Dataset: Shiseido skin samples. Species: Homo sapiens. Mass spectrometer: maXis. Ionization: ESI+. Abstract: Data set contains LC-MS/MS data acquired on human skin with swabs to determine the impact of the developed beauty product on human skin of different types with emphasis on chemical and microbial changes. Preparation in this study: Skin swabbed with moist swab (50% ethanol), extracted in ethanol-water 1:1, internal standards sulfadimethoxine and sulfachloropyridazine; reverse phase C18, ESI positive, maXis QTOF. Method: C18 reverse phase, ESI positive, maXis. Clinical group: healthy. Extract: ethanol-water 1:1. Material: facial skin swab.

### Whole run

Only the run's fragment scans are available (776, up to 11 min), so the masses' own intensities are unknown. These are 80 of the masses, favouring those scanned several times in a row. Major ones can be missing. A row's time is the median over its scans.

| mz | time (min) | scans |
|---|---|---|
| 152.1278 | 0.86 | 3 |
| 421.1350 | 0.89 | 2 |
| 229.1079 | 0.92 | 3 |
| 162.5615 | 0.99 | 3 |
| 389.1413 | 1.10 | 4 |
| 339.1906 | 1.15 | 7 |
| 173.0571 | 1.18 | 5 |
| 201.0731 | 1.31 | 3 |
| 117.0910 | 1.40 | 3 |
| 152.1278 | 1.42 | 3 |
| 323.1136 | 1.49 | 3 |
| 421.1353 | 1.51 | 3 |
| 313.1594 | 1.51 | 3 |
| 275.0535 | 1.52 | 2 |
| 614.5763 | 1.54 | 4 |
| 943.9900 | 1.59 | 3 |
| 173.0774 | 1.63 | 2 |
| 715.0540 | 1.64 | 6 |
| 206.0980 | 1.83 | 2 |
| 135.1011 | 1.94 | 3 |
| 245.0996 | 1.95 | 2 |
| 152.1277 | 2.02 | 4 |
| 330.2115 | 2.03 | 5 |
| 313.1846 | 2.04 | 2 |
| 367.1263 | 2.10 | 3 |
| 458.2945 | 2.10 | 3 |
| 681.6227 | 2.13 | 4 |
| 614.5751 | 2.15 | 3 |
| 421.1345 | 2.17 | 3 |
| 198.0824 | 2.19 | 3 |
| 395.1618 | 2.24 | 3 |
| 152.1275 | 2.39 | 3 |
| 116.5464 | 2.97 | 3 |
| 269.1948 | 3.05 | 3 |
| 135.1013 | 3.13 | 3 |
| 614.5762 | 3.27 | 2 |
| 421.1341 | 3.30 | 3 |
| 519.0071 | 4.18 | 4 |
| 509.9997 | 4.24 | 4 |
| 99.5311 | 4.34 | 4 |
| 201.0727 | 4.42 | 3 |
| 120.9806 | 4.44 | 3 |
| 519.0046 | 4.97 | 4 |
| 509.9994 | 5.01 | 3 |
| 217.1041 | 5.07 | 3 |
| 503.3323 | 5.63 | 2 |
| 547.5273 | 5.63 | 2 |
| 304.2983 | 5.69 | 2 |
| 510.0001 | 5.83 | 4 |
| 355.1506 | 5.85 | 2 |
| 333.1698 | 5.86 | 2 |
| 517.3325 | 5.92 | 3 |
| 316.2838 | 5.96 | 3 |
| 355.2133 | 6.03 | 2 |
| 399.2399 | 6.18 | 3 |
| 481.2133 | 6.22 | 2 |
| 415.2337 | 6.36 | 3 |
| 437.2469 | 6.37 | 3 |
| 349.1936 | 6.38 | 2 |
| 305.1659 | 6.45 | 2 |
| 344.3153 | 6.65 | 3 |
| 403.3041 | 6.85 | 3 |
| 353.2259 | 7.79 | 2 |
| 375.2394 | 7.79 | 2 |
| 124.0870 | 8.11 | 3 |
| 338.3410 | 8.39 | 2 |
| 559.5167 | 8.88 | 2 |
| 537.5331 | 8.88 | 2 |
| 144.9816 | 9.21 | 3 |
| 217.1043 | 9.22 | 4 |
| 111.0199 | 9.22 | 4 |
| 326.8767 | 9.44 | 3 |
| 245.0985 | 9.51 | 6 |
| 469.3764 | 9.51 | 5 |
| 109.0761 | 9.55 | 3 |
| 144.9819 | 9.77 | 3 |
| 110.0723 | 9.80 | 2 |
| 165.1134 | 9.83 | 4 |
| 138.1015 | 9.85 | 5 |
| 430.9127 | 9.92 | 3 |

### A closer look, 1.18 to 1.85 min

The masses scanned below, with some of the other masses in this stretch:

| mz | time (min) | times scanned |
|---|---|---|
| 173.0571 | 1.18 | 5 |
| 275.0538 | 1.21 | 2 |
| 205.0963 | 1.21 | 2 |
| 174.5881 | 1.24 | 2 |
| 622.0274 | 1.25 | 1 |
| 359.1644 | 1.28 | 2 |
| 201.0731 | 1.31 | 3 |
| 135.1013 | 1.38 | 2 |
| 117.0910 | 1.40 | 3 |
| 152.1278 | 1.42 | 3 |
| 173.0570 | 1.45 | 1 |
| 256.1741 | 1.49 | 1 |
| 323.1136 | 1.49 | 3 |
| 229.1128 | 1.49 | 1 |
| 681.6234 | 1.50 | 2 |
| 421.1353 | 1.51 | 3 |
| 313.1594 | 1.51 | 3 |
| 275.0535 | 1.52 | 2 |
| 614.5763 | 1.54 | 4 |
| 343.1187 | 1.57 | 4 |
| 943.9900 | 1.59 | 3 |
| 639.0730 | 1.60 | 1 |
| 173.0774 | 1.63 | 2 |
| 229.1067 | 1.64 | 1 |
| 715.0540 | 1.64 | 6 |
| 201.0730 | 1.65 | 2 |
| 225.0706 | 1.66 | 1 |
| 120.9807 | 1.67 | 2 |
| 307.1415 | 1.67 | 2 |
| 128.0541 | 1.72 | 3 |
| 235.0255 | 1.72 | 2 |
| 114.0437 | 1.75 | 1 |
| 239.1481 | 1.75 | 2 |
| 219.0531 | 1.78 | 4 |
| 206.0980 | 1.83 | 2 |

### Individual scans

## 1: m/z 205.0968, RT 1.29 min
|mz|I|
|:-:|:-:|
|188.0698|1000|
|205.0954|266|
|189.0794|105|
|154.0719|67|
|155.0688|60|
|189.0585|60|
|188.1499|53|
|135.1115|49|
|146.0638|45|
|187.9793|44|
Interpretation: C11H13N2O2+; most likely C11H12N2O2 as [M+H]+. No structure assigned.
Candidates for C11H12N2O2 [M+H]+, with the chance of each: 18% 2-(1H-indol-3-ylmethylamino)acetic acid, O=C(O)CNCc1c[nH]c2ccccc12 | 4% Tryptophan, NC(Cc1c[nH]c2ccccc12)C(=O)O | 78% other

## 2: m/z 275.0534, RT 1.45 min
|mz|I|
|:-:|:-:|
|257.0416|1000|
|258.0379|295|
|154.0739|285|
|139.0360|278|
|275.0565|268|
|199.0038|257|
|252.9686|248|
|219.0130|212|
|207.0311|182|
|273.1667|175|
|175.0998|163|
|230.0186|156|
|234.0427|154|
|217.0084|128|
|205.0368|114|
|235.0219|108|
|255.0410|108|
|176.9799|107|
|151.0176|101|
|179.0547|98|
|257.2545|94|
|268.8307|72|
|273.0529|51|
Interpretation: Precursor loses H2O to 257.0416. Candidate ion formulas, none certain: C12H12NaO6+, score 0.19.

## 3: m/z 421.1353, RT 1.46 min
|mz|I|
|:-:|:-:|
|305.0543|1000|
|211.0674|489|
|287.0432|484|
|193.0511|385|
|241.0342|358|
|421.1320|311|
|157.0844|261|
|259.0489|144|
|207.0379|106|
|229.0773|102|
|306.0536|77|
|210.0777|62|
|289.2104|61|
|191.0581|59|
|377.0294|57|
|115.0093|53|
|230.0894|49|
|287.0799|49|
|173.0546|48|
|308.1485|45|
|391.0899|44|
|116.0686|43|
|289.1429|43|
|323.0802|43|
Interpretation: Candidate ion formulas, none certain: C18H21N4O8+, score 0.11.

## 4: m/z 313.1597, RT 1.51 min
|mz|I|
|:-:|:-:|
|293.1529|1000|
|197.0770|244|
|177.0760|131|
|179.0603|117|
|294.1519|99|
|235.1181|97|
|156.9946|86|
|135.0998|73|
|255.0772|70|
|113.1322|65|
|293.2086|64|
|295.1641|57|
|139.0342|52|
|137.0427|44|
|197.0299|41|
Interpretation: Precursor loses HF to 293.1529. Low-mass fragments fit 135.0998 C6H15O3+, 113.1322 C8H17+.

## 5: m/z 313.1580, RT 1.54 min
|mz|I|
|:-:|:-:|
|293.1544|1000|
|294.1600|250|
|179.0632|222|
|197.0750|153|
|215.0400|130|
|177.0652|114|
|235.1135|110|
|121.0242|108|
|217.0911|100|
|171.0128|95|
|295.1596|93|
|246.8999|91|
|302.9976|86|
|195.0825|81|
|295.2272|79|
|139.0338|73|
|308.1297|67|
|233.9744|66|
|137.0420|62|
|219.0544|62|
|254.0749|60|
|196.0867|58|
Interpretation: Precursor loses HF to 293.1544, C6H6 to 235.1135.

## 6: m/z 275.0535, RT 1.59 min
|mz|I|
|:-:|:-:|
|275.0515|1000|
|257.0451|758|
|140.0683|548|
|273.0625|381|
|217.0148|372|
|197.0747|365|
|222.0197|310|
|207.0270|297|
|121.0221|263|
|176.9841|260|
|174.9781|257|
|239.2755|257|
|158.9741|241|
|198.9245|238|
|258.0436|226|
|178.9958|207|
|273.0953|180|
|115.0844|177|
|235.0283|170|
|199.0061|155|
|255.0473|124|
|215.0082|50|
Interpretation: Precursor loses H2O to 257.0451, HF to 255.0473.

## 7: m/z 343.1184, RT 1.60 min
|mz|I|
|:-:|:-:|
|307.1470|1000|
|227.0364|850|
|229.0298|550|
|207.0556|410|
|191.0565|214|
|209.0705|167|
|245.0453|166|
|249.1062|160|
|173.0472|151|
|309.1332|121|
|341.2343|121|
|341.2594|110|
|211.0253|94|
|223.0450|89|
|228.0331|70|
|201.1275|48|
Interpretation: Reads as metal adduct ion.

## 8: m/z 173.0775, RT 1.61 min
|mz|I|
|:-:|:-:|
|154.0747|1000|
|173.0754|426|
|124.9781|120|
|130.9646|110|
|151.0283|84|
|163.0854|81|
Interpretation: Tentative composition C6H14NaO4+. Another ion of the same compound would help confirm this. Some main peaks are unassigned, so the spectrum may be mixed.

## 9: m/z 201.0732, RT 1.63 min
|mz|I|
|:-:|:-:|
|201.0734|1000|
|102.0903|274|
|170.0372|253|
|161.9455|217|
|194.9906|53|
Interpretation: Reads as inorganic or metal-containing ion. This scan alone may not settle the call.

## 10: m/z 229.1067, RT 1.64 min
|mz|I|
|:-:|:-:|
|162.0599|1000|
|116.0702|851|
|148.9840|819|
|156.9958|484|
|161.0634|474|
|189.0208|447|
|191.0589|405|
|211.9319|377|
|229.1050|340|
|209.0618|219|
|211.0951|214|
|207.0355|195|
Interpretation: Precursor loses H2O to 211.0951.

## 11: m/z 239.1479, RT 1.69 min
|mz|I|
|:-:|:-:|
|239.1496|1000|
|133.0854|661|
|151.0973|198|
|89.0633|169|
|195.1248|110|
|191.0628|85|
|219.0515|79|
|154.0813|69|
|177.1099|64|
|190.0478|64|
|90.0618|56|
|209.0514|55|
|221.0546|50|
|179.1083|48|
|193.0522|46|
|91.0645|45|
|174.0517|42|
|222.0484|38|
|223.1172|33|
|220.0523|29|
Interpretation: Likely pentaethylene glycol, OCCOCCOCCOCCOCCO (C10H22O6, [M+H]+). Class: Organooxygen compounds. This scan alone may not settle the call.
Candidates for C10H22O6 [M+H]+, with the chance of each: 86% pentaethylene glycol, OCCOCCOCCOCCOCCO | 14% other

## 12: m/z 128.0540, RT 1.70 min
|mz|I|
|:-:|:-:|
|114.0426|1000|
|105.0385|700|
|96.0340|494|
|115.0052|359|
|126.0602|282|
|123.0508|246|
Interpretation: Tentative composition C6H10NS+. This scan alone may not settle the call. Some main peaks are unassigned, so the spectrum may be mixed.

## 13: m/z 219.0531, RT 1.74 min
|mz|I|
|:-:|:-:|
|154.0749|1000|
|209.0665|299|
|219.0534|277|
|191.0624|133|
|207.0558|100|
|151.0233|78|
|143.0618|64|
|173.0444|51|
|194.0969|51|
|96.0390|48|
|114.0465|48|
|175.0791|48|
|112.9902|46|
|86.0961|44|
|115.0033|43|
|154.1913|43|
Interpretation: Reads as calcium adduct ion (CaC7H15O5+). This scan alone may not settle the call.

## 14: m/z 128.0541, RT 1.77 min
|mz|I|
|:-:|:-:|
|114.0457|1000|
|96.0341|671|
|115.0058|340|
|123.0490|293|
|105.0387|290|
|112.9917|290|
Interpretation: Tentative composition C6H10NS+. This scan alone may not settle the call. Some main peaks are unassigned, so the spectrum may be mixed.

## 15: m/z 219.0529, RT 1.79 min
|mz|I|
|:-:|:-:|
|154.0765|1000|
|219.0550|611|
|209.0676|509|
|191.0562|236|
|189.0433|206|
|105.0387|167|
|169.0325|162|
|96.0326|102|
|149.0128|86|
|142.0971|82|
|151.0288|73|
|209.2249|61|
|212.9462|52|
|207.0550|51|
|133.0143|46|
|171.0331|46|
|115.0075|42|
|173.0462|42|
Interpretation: Reads as calcium adduct ion (CaC7H15O5+). This scan alone may not settle the call.

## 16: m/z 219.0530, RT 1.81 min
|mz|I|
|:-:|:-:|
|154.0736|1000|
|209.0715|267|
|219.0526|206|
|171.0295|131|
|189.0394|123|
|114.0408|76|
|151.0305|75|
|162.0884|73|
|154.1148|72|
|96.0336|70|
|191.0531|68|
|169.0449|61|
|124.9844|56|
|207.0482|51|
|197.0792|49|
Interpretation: Reads as calcium adduct ion (CaC7H15O5+). This scan alone may not settle the call.

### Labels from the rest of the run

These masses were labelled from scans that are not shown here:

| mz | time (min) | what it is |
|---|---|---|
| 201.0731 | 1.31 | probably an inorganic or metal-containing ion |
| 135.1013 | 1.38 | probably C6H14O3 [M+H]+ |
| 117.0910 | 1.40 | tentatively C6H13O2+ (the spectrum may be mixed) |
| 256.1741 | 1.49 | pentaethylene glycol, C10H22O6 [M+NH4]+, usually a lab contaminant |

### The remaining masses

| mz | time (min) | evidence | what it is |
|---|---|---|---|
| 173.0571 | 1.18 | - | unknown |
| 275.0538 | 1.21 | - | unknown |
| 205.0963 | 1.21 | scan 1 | probably C11H12N2O2 [M+H]+ |
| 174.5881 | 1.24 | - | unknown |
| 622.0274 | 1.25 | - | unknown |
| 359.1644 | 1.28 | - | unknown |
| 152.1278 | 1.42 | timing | probably [M+NH4]+ of the molecule that gives 135.1013 (C6H14O3) |
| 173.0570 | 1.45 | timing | probably [M+K]+ of the molecule that gives 135.1013 (C6H14O3) |
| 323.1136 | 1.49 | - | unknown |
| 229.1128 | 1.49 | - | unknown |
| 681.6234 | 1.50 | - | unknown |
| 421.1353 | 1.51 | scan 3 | unknown |
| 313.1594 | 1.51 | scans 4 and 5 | unknown |
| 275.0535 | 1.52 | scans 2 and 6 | unknown |
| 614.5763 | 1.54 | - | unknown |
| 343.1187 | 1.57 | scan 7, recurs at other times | probably a metal adduct ion (perhaps background, or a peak's tail) |
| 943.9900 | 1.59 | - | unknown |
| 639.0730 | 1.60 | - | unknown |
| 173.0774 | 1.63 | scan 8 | tentatively C6H14NaO4+ (the spectrum may be mixed) |
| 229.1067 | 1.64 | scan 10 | unknown |
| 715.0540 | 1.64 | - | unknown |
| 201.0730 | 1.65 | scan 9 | probably an inorganic or metal-containing ion |
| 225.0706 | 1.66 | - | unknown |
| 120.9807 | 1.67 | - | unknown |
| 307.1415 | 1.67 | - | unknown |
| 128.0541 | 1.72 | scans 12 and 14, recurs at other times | tentatively C6H10NS+ (the spectrum may be mixed) (perhaps background, or a peak's tail) |
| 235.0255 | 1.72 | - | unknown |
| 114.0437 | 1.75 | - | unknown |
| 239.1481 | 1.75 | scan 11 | likely pentaethylene glycol, C10H22O6 [M+H]+, usually a lab contaminant |
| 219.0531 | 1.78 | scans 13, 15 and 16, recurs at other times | probably a calcium adduct ion (perhaps background, or a peak's tail) |
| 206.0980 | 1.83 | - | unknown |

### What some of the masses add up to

- At 1.38 min, 3 masses probably come from one molecule, C6H14O3: 135.1013 [M+H]+, 152.1278 [M+NH4]+ and 173.0570 [M+K]+.